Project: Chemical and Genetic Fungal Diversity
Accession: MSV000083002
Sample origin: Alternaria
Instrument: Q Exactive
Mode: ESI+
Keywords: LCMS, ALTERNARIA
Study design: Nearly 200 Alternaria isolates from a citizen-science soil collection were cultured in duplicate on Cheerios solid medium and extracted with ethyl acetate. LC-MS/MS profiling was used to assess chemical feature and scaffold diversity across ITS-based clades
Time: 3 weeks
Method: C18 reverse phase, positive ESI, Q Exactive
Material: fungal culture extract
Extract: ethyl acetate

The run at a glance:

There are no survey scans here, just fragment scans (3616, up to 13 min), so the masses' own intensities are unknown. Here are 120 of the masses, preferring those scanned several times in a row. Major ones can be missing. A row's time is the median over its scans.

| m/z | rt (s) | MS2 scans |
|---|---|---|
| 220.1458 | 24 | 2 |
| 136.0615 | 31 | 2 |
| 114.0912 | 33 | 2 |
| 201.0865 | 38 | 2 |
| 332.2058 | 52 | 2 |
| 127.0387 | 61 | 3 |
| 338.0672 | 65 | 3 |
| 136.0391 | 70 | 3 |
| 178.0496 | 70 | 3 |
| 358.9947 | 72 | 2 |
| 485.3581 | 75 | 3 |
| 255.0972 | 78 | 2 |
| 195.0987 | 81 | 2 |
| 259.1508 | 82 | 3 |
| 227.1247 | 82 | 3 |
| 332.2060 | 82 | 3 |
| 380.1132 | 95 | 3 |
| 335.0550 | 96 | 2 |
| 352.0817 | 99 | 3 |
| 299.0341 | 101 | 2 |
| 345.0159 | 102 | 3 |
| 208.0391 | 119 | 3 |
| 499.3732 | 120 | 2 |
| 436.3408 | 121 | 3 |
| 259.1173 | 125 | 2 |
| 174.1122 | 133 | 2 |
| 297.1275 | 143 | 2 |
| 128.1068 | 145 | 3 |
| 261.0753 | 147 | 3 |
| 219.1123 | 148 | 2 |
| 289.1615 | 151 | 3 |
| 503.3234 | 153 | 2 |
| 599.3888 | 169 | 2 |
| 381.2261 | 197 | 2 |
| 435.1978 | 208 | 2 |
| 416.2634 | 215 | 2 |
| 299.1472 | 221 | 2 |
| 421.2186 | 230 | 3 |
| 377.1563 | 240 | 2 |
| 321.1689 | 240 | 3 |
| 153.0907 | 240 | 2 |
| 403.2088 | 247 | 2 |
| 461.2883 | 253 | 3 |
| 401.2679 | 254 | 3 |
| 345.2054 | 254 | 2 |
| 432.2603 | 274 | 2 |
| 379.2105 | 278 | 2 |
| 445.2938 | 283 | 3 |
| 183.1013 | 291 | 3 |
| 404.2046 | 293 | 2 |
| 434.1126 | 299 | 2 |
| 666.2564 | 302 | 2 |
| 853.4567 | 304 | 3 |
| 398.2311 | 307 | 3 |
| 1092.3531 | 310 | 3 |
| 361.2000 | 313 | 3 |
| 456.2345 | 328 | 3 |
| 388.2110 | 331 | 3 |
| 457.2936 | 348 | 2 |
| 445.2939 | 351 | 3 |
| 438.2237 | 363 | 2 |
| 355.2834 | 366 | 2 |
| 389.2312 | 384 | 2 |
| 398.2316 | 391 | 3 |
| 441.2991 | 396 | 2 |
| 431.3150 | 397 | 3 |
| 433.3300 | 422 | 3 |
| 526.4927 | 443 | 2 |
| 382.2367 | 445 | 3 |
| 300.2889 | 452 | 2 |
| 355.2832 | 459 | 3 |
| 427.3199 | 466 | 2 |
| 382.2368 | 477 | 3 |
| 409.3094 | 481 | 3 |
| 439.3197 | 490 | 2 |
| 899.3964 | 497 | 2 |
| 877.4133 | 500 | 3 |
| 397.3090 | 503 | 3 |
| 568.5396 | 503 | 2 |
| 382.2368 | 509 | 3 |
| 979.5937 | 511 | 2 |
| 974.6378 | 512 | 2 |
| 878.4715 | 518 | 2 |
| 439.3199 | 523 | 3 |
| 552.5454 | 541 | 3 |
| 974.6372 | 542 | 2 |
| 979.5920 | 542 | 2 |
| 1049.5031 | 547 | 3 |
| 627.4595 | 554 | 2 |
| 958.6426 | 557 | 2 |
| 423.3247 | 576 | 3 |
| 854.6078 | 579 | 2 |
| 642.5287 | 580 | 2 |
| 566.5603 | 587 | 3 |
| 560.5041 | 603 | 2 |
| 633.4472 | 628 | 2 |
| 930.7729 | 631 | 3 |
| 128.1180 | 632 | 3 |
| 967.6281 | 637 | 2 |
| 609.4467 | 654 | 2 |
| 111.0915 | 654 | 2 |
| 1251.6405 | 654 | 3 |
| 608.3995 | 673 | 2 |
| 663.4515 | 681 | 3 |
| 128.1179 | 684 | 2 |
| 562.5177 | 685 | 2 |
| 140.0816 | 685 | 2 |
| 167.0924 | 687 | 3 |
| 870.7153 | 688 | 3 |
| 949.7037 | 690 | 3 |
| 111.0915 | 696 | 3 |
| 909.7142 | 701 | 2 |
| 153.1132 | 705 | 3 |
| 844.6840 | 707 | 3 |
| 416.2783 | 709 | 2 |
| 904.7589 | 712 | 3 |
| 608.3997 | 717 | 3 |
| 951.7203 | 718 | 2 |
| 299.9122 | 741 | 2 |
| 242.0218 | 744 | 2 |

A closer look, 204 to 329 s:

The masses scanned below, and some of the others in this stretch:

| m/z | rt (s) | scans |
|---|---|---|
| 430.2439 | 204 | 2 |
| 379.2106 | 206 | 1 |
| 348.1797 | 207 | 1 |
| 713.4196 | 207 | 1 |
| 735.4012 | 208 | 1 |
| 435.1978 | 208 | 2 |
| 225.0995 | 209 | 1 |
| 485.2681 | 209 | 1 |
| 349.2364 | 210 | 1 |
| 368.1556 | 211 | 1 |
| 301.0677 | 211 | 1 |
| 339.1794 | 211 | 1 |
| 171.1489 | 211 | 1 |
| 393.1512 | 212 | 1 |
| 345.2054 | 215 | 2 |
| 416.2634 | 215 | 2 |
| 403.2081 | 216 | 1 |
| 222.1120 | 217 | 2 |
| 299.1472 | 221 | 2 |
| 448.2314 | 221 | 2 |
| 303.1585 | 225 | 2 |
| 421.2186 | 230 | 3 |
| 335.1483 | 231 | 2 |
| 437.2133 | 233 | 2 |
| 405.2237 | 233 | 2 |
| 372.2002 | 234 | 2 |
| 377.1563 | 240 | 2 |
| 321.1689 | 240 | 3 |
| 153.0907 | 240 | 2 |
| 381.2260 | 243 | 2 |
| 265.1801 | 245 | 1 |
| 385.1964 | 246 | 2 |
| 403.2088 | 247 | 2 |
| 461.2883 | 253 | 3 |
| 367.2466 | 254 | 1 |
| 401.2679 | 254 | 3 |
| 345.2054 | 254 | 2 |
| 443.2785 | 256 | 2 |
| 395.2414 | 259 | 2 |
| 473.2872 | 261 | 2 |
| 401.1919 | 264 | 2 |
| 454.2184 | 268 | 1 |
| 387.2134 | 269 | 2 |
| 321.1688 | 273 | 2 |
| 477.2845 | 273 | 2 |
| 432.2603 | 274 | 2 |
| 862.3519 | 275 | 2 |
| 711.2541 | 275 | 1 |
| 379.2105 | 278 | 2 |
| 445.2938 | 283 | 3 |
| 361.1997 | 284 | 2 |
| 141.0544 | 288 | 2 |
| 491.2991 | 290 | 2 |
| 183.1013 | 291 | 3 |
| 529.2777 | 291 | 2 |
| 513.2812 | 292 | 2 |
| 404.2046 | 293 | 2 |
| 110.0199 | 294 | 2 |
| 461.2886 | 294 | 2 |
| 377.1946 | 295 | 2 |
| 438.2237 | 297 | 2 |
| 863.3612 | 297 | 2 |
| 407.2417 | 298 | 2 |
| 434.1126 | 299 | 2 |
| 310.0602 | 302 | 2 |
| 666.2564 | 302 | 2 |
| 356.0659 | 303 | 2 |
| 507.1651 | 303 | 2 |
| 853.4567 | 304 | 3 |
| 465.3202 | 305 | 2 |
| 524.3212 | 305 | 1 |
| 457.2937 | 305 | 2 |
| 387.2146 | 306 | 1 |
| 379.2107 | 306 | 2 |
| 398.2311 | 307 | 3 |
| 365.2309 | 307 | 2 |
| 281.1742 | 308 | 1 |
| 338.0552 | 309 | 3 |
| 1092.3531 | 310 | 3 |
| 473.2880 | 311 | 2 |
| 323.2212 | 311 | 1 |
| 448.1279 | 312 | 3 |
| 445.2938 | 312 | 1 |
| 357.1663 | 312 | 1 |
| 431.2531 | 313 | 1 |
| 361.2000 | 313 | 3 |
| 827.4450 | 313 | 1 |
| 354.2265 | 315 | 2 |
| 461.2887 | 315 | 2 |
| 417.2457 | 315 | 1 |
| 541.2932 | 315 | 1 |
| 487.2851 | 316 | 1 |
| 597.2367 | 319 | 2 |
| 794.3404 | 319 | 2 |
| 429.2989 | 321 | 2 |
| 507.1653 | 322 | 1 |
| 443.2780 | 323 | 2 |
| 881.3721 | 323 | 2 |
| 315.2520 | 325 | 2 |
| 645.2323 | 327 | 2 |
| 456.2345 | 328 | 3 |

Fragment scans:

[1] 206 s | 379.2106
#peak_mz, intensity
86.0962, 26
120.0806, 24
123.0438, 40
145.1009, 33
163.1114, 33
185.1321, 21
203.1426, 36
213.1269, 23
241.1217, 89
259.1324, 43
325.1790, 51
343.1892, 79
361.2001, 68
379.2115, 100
Neutral losses: H2O to 361.2001, 2 H2O to 343.1892, 3 H2O to 325.1790. Low-mass fragments fit 163.1114 C11H15O+, 145.1009 C11H13+, 123.0438 C7H7O2+, 120.0806 C8H10N+, 86.0962 C5H12N+.

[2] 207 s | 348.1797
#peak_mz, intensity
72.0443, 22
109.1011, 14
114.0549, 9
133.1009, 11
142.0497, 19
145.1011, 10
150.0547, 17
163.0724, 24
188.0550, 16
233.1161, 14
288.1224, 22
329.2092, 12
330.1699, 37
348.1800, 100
C19H26NO5+; most likely C19H25NO5 as [M+H]+. No structure assigned.
Peaks: 72.0443: C3H6NO+; 109.1011: C8H13+; 114.0549: C5H8NO2+; 133.1009: C10H13+; 142.0497: C6H8NO3+; 145.1011: C11H13+; 150.0547: C8H8NO2+ (C11H18O3 lost); 188.0550: C7H10NO5+ (C12H16 lost); 233.1161: C14H17O3+ (C5H9NO2 lost); 288.1224: C16H18NO4+ (C3H8O lost); 330.1699: C19H24NO4+ (H2O lost); 348.1800: C19H26NO5+ precursor

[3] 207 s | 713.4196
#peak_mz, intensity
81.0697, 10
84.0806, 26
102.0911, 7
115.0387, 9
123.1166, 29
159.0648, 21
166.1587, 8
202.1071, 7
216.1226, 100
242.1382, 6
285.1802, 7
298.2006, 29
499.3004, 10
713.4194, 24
Tentative composition C36H61N2O12+.
Peaks: 81.0697: C6H9+; 84.0806: C5H10N+; 102.0911: C5H12NO+; 115.0387: C5H7O3+; 123.1166: C9H15+; 159.0648: C7H11O4+; 166.1587: C11H20N+; 202.1071: C9H16NO4+; 216.1226: C10H18NO4+; 242.1382: C12H20NO4+; 285.1802: C14H25N2O4+; 298.2006: C16H28NO4+; 499.3004: C25H43N2O8+; 713.4194: C36H61N2O12+ precursor

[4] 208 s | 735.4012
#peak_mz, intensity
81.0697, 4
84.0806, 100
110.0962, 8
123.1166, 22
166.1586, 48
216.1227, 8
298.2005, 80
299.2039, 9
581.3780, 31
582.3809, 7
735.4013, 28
Low-mass fragments fit 166.1586 C11H20N+, 123.1166 C9H15+, 110.0962 C7H12N+, 84.0806 C5H10N+.

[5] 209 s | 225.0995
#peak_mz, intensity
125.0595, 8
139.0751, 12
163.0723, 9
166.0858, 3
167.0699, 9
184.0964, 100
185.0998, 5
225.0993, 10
Tentative composition C12H14N2NaO+. Class: Indoles and derivatives. Another ion of the same compound would help confirm this.
Peaks: 184.0964: C10H13N2Na+•; 225.0993: C12H14N2NaO+ precursor

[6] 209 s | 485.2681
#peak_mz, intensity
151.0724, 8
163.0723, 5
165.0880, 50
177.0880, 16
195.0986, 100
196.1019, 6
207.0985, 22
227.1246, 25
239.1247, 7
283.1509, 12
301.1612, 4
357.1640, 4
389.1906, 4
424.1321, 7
Unassigned.

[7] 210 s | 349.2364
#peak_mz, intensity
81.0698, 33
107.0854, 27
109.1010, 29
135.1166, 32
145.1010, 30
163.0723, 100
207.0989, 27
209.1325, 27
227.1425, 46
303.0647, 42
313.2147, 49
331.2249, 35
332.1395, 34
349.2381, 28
Ion formula C21H33O4+; adduct and structure open.
Peaks: 81.0698: C6H9+; 107.0854: C8H11+; 109.1010: C8H13+; 135.1166: C10H15+; 145.1010: C11H13+; 313.2147: C21H29O2+ (2 H2O lost); 331.2249: C21H31O3+ (H2O lost); 349.2381: C21H33O4+ precursor

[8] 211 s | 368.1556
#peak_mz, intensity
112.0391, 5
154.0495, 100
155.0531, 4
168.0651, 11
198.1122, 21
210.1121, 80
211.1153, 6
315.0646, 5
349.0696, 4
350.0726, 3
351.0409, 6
Low-mass fragments fit 168.0651 C8H10NO3+, 154.0495 C7H8NO3+.

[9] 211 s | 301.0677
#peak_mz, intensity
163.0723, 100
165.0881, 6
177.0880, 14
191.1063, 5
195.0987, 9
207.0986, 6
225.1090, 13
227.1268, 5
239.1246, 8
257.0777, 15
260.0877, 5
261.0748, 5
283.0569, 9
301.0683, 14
C14H14NaO6+; most likely C14H14O6 as [M+Na]+. No structure assigned.

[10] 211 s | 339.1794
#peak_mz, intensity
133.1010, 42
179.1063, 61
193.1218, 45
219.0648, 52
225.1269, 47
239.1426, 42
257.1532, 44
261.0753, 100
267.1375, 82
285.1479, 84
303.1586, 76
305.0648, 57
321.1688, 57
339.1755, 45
C18H27O6+; most likely C18H26O6 as [M+H]+. No structure assigned.
Peaks: 133.1010: C10H13+; 179.1063: C11H15O2+ (C7H12O4 lost); 193.1218: C12H17O2+ (C6H10O4 lost); 225.1269: C16H17O+; 239.1426: C17H19O+; 257.1532: C17H21O2+; 267.1375: C18H19O2+; 285.1479: C18H21O3+ (3 H2O lost); 303.1586: C18H23O4+ (2 H2O lost); 321.1688: C18H25O5+ (H2O lost); 339.1755: C18H27O6+ precursor

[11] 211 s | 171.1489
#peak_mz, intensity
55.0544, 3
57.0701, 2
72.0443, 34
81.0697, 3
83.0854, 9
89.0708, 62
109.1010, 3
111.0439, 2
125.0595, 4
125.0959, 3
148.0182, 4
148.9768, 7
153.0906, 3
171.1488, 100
Tentatively 3-Cyclohexyl-1,1-dimethylurea, CN(C)C(=O)NC1CCCCC1 (C9H18N2O, [M+H]+).
Peaks: 55.0544: C4H7+ (C5H12N2O lost); 72.0443: C3H6NO+ (C6H13N lost); 81.0697: C6H9+ (C3H10N2O lost); 83.0854: C6H11+ (C3H8N2O lost); 89.0708: C3H9N2O+ (C6H10 lost); 109.1010: C8H13+ (CH6N2O lost); 125.0959: C8H13O+ (CH6N2 lost); 171.1488: C9H19N2O+ precursor
Chance of each structure for C9H18N2O [M+H]+: 3-Cyclohexyl-1,1-dimethylurea, CN(C)C(=O)NC1CCCCC1: 0.63; other: 0.37

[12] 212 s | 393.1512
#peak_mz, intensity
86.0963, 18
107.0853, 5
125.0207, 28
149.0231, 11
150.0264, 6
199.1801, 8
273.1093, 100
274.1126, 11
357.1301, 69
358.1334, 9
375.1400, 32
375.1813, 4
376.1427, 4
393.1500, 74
Neutral losses: H2O to 375.1400, 2 H2O to 357.1301. Low-mass fragments fit 107.0853 C8H11+, 86.0963 C5H12N+.

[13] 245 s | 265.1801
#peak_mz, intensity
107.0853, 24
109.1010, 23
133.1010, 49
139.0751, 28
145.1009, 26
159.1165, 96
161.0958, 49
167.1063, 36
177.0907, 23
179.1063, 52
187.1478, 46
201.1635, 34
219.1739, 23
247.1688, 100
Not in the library, but it fragments like 9a-hydroxy-3,4a,5-trimethyl-5,6,7,8,8a,9-hexahydro-4H-benzo[f][1]benzofuran-2-one (CC1=C2CC3(C)C(C)CCCC3CC2(O)OC1=O) offset by +14.0157 = +CH2. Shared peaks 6, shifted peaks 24. Likely C16H24O3, observed as [M+H]+. The scaffold is a hypothesis.
Peaks: 107.0853: C8H11+ (C8H14O3 lost); 109.1010: C8H13+ (C8H12O3 lost); 133.1010: C10H13+ (C6H12O3 lost); 145.1009: C11H13+ (C5H12O3 lost); 159.1165: C12H15+ (C4H10O3 lost); 161.0958: C11H13O+ (C5H12O2 lost); 177.0907: C11H13O2+ (C5H12O lost); 179.1063: C11H15O2+ (C5H10O lost); 187.1478: C14H19+ (C2H6O3 lost); 201.1635: C15H21+ (CH2O2 + H2O lost); 219.1739: C15H23O+ (CH2O2 lost); 247.1688: C16H23O2+ (H2O lost)

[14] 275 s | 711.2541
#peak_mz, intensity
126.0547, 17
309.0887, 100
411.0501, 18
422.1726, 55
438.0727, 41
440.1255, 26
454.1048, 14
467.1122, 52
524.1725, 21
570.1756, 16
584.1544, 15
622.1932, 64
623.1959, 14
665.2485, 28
Best formula C27H42N4O18 as [M+H]+; not identified further.
Peaks: 126.0547: C6H8NO2+; 309.0887: C5H17N4O11+; 411.0501: C12H15N2O14+; 438.0727: C11H20NO17+; 440.1255: C15H24N2O13+•; 454.1048: C15H22N2O14+•; 467.1122: C16H23N2O14+; 570.1756: C20H32N3O16+ (C7H11NO2 lost); 584.1544: C20H30N3O17+ (C7H13NO lost); 622.1932: C23H34N4O16+•; 665.2485: C26H41N4O16+ (CH2O2 lost)

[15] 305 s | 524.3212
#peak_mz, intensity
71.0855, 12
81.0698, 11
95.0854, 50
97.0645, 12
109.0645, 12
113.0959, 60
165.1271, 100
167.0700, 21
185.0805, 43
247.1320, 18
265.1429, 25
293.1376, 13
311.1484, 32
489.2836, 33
Tentative composition C28H46NO8+. Another ion of the same compound would help confirm this.
Peaks: 71.0855: C5H11+; 81.0698: C6H9+; 95.0854: C7H11+; 97.0645: C6H9O+; 109.0645: C7H9O+; 113.0959: C7H13O+; 165.1271: C11H17O+; 167.0700: C9H11O3+; 185.0805: C9H13O4+; 247.1320: C15H19O3+; 265.1429: C15H21O4+; 293.1376: C16H21O5+; 311.1484: C16H23O6+; 489.2836: C28H41O7+ (H2O + NH3 lost)

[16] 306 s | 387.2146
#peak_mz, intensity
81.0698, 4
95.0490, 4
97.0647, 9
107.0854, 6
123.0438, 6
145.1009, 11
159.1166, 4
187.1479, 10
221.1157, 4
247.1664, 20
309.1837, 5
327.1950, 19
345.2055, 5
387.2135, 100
C21H32NaO5+; most likely C21H32O5 as [M+Na]+. No structure assigned.
Peaks: 81.0698: C6H9+; 95.0490: C6H7O+; 97.0647: C6H9O+; 107.0854: C8H11+; 123.0438: C7H7O2+; 145.1009: C11H13+; 159.1166: C12H15+; 187.1479: C14H19+; 247.1664: C14H24NaO2+ (C7H8O3 lost); 309.1837: C21H25O2+; 327.1950: C21H27O3+; 345.2055: C21H29O4+; 387.2135: C21H32NaO5+ precursor

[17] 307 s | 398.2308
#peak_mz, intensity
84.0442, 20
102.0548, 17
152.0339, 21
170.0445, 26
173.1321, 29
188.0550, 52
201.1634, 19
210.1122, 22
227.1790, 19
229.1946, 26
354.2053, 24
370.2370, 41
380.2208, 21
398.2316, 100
C24H32NO4+; most likely C24H31NO4 as [M+H]+. No structure assigned. Class: Pyrrolines.
Peaks: 84.0442: C4H6NO+; 102.0548: C4H8NO2+; 152.0339: C7H6NO3+; 170.0445: C7H8NO4+; 173.1321: C13H17+; 201.1634: C15H21+ (C9H11NO4 lost); 210.1122: C11H16NO3+ (C13H16O lost); 227.1790: C17H23+ (C7H9NO4 lost); 229.1946: C17H25+ (C7H7NO4 lost); 354.2053: C22H28NO3+ (C2H4O lost); 370.2370: C23H32NO3+ (CO lost); 380.2208: C24H30NO3+ (H2O lost); 398.2316: C24H32NO4+ precursor
Chance of each structure for C24H31NO4 [M+H]+: Altercrasin E, CC=CC1C=C2C=CC3CC(C)CCC3C2(C)C(=O)C12C(=O)NC(C(C)O)C2=O: 0.15; CC=CC=CC1C=CC2CC(C)C=CC2C1(C)C(O)=C1C(=O)NC(C(C)O)C1=O (in silico): 0.10; other: 0.75

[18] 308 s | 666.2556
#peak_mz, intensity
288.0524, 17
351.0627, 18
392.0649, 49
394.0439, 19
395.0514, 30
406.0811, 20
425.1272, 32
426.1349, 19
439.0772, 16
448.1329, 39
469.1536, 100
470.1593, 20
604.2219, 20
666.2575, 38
Unassigned.

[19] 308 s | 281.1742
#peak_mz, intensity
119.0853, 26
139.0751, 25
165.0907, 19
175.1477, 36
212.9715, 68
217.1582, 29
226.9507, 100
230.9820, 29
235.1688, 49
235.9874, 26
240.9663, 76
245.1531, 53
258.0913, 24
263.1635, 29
C16H25O4+; most likely C16H24O4 as [M+H]+. No structure assigned.
Peaks: 119.0853: C9H11+ (C7H14O4 lost); 139.0751: C8H11O2+ (C8H14O2 lost); 165.0907: C10H13O2+ (C6H12O2 lost); 175.1477: C13H19+ (C3H6O4 lost); 217.1582: C15H21O+ (CH2O2 + H2O lost); 235.1688: C15H23O2+ (CH2O2 lost); 245.1531: C16H21O2+ (2 H2O lost); 263.1635: C16H23O3+ (H2O lost)

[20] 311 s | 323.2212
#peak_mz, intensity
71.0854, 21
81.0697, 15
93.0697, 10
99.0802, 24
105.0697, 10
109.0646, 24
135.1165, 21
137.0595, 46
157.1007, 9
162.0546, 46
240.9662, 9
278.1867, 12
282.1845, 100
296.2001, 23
Ion formula C19H31O4+; adduct and structure open. A better scan would help confirm this.
Peaks: 71.0854: C5H11+; 81.0697: C6H9+; 93.0697: C7H9+; 99.0802: C6H11O+; 105.0697: C8H9+; 109.0646: C7H9O+; 135.1165: C10H15+ (C9H16O4 lost); 137.0595: C8H9O2+ (C11H22O2 lost); 157.1007: C12H13+; 278.1867: C17H26O3+•

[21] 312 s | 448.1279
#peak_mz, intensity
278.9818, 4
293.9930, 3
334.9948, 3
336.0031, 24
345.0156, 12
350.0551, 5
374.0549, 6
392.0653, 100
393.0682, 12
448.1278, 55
Reads as metal adduct ion.

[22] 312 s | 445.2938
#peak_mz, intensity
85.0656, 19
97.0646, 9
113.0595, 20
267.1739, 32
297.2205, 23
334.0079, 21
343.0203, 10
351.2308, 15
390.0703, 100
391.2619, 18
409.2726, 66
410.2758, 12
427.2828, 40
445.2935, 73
C27H41O5+; most likely C27H40O5 as [M+H]+. No structure assigned.
Peaks: 85.0656: C5H9O+; 97.0646: C6H9O+; 113.0595: C6H9O2+; 267.1739: C19H23O+ (C8H18O4 lost); 297.2205: C21H29O+ (C6H12O4 lost); 351.2308: C24H31O2+; 391.2619: C27H35O2+ (3 H2O lost); 409.2726: C27H37O3+ (2 H2O lost); 427.2828: C27H39O4+ (H2O lost); 445.2935: C27H41O5+ precursor

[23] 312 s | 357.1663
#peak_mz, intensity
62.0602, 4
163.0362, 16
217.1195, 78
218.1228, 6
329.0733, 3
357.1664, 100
C19H26NaO5+; most likely C19H26O5 as [M+Na]+. No structure assigned.
Peaks: 163.0362: C7H8NaO3+ (C12H18O2 lost); 217.1195: C12H18NaO2+ (C7H8O3 lost); 357.1664: C19H26NaO5+ precursor

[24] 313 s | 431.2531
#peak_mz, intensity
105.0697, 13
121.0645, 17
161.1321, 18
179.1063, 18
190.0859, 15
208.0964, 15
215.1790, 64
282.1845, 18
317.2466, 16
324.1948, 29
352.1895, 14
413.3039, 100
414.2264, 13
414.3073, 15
C24H35N2O5+; most likely C24H31NO5 as [M+NH4]+. No structure assigned.
Peaks: 105.0697: C8H9+; 121.0645: C8H9O+; 161.1321: C12H17+; 179.1063: C11H15O2+; 190.0859: C11H12NO2+; 208.0964: C11H14NO3+; 215.1790: C16H23+; 282.1845: C19H24NO+ (C5H11NO4 lost); 317.2466: C21H33O2+ (C3H2N2O3 lost); 324.1948: C21H26NO2+ (C3H9NO3 lost); 352.1895: C22H26NO3+; 414.2264: C24H32NO5+ (NH3 lost)

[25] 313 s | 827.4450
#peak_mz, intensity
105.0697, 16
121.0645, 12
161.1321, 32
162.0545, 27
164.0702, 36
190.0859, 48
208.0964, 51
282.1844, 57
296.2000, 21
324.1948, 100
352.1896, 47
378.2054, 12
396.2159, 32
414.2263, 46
Elutes with scan 24, and the two masses fit one molecule, C24H31NO5, as [M+NH4]+ there and [2M+H]+ here. The ion is then C48H63N2O10+.
Peaks: 105.0697: C8H9+; 121.0645: C8H9O+; 161.1321: C12H17+; 162.0545: C9H8NO2+; 164.0702: C9H10NO2+; 190.0859: C11H12NO2+; 208.0964: C11H14NO3+; 282.1844: C19H24NO+; 296.2000: C20H26NO+; 324.1948: C21H26NO2+; 352.1896: C22H26NO3+; 378.2054: C24H28NO3+; 396.2159: C24H30NO4+; 414.2263: C24H32NO5+

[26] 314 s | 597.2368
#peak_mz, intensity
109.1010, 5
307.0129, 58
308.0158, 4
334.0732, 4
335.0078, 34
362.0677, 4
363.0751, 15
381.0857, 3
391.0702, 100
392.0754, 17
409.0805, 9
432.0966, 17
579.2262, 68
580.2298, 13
Neutral losses: H2O to 579.2262.

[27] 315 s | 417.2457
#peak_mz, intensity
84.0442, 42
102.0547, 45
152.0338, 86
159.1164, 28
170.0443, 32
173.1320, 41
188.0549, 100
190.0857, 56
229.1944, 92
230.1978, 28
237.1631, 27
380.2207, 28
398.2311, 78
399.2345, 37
Tentative composition C24H34NO5+. What was isolated is the M+1 isotope of that ion.

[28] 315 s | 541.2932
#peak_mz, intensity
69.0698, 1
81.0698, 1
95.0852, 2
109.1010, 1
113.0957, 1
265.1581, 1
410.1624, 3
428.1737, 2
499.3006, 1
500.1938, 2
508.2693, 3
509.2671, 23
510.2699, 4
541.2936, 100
Neutral losses: CH4O to 509.2671. Low-mass fragments fit 95.0852 C7H11+. Candidate ion formulas, none certain: C27H45N2O7S+ 0.34.

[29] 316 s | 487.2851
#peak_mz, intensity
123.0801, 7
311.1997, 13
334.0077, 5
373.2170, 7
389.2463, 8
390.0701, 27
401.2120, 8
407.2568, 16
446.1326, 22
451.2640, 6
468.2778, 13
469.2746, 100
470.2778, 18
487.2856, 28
Neutral losses: H2O to 469.2746. Low-mass fragments fit 123.0801 C8H11O+.

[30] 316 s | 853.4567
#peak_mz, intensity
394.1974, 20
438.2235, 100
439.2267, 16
Tentative composition C48H66N2NaO10+. Another ion of the same compound would help confirm this.
Peaks: 394.1974: C22H29NNaO4+; 438.2235: C24H33NNaO5+

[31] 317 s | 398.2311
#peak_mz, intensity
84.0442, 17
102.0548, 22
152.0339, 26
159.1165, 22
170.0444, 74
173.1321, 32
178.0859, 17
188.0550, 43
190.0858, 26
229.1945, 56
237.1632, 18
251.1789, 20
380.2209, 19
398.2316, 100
C24H32NO4+; most likely C24H31NO4 as [M+H]+. No structure assigned.
Peaks: 84.0442: C4H6NO+; 102.0548: C4H8NO2+; 152.0339: C7H6NO3+; 159.1165: C12H15+; 170.0444: C7H8NO4+; 173.1321: C13H17+; 178.0859: C10H12NO2+; 190.0858: C11H12NO2+; 229.1945: C17H25+ (C7H7NO4 lost); 237.1632: C18H21+ (C6H11NO4 lost); 251.1789: C19H23+ (C5H9NO4 lost); 380.2209: C24H30NO3+ (H2O lost); 398.2316: C24H32NO4+ precursor
Chance of each structure for C24H31NO4 [M+H]+: CC=CC=CC1C=CC2CC(C)C=CC2C1(C)C(O)=C1C(=O)NC(C(C)O)C1=O (in silico): 0.05; Altercrasin E, CC=CC1C=C2C=CC3CC(C)CCC3C2(C)C(=O)C12C(=O)NC(C(C)O)C2=O: 0.05; other: 0.90

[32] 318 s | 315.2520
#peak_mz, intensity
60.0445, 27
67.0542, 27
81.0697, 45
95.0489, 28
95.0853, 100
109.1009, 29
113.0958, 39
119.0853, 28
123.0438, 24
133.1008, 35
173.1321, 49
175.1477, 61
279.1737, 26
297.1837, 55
C18H35O4+; most likely C18H34O4 as [M+H]+. No structure assigned.
Peaks: 67.0542: C5H7+; 81.0697: C6H9+; 95.0489: C6H7O+; 95.0853: C7H11+; 109.1009: C8H13+; 113.0958: C7H13O+; 119.0853: C9H11+; 123.0438: C7H7O2+; 133.1008: C10H13+; 173.1321: C13H17+

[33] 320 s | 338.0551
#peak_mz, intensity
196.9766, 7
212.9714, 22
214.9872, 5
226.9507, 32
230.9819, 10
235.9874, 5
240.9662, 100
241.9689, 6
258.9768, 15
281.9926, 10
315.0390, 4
Reads as inorganic or metal-containing ion.

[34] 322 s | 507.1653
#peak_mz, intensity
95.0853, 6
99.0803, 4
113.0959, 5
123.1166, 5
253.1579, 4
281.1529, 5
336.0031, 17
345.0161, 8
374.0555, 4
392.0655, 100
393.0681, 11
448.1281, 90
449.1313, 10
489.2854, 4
Low-mass fragments fit 123.1166 C9H15+, 113.0959 C7H13O+, 95.0853 C7H11+.

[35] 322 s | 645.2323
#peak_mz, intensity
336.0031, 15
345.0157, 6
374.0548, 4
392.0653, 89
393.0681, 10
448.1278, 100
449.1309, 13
Tentative composition C33H39O13+. What was isolated is the M+2 isotope of that ion.

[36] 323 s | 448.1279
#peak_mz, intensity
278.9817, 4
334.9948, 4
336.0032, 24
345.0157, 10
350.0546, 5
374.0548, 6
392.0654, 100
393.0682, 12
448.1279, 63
Reads as metal adduct ion.

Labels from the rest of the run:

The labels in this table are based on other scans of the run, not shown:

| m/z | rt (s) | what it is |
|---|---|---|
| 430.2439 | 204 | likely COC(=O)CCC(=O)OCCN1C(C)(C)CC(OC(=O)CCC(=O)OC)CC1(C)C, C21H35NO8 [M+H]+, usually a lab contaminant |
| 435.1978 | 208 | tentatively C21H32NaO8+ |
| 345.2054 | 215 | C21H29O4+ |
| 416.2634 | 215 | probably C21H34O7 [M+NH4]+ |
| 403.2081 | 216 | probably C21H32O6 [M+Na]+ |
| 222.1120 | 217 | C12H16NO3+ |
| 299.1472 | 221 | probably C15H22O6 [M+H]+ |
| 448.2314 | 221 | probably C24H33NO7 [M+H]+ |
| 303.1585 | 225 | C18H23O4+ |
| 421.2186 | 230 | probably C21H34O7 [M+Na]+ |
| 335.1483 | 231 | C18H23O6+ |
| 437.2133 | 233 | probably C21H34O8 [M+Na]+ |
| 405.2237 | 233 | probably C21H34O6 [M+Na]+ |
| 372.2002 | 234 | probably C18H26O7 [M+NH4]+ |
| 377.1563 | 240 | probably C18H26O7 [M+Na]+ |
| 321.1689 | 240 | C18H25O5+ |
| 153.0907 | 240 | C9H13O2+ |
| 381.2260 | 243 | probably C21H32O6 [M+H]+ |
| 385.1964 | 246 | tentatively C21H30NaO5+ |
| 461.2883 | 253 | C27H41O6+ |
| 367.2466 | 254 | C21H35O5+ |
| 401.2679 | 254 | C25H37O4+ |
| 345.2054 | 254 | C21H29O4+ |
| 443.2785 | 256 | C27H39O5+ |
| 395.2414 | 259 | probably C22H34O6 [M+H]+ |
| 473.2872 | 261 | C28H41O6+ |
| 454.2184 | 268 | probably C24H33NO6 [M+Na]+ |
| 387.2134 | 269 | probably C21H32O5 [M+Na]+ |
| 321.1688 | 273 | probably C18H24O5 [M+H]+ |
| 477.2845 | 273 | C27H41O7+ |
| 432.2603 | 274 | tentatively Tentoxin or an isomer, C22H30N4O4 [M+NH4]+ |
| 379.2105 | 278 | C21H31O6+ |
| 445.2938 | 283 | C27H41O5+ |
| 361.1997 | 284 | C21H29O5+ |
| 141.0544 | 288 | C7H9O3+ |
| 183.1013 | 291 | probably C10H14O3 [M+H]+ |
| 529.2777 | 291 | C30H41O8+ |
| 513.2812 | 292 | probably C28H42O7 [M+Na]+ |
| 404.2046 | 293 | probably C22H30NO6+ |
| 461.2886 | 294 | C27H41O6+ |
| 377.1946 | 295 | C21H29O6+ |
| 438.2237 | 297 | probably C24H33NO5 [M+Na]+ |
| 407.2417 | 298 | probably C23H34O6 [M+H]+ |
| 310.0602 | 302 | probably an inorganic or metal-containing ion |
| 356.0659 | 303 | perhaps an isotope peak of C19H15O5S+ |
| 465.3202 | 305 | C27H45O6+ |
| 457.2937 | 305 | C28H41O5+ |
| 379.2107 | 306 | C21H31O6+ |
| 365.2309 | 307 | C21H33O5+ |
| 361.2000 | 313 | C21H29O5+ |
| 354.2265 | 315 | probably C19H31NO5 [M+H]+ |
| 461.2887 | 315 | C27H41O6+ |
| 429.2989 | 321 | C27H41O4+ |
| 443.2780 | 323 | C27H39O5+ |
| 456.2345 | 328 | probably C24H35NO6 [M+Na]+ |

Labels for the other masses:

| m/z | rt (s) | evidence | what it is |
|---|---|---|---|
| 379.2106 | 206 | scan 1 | not assigned |
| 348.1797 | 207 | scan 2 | probably C19H25NO5 [M+H]+ |
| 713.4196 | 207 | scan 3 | tentatively C36H61N2O12+ |
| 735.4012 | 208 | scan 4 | not assigned |
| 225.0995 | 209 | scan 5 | tentatively C12H14N2NaO+ |
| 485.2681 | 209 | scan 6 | not assigned |
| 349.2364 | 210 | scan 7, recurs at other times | C21H33O4+ (perhaps background, or a peak's tail) |
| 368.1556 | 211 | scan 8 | not assigned |
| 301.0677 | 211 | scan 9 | probably C14H14O6 [M+Na]+ |
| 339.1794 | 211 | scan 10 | probably C18H26O6 [M+H]+ |
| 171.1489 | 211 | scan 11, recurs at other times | tentatively 3-Cyclohexyl-1,1-dimethylurea, C9H18N2O [M+H]+ (perhaps background, or a peak's tail) |
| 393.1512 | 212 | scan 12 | not assigned |
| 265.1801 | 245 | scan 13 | probably C16H24O3 [M+H]+ |
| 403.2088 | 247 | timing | probably [M+Na]+ of the molecule that gives 381.2260 (C21H32O6) |
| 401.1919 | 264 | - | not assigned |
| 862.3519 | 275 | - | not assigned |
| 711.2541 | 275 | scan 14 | probably C27H42N4O18 [M+H]+ |
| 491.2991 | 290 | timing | probably [M+H]+ of the molecule that gives 513.2812 (C28H42O7) |
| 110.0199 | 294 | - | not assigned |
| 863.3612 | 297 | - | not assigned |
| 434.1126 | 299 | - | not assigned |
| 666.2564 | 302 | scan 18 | not assigned |
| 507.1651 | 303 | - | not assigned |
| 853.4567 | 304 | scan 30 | tentatively C48H66N2NaO10+ |
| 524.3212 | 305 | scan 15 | tentatively C28H46NO8+ |
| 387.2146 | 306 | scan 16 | probably C21H32O5 [M+Na]+ |
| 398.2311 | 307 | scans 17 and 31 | probably C24H31NO4 [M+H]+ |
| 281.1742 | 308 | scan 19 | probably C16H24O4 [M+H]+ |
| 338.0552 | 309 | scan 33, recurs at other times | probably an inorganic or metal-containing ion (perhaps background, or a peak's tail) |
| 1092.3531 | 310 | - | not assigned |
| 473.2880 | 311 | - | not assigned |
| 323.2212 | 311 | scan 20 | probably C19H31O4+ |
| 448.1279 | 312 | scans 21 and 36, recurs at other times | probably a metal adduct ion (perhaps background, or a peak's tail) |
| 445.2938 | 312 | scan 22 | probably C27H40O5 [M+H]+ |
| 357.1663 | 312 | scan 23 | probably C19H26O5 [M+Na]+ |
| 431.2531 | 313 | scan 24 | probably C24H31NO5 [M+NH4]+ |
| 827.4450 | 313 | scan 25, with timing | probably [2M+H]+ of the molecule that gives 431.2531 (C24H31NO5) |
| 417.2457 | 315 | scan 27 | perhaps an isotope peak of C24H34NO5+ |
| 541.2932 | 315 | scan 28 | not assigned |
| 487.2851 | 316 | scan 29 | not assigned |
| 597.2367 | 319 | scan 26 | not assigned |
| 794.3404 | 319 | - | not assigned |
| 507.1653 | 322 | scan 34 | not assigned |
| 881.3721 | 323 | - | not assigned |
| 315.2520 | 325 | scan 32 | probably C18H34O4 [M+H]+ |
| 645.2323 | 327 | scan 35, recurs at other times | perhaps an isotope peak of C33H39O13+ (perhaps background, or a peak's tail) |

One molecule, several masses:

- At 243 s, 2 masses probably come from one molecule, C21H32O6: 381.2260 [M+H]+ and 403.2088 [M+Na]+.
- At 292 s, 2 masses probably come from one molecule, C28H42O7: 513.2812 [M+Na]+ and 491.2991 [M+H]+.
- At 313 s, 2 masses probably come from one molecule, C24H31NO5: 431.2531 [M+NH4]+ and 827.4450 [2M+H]+.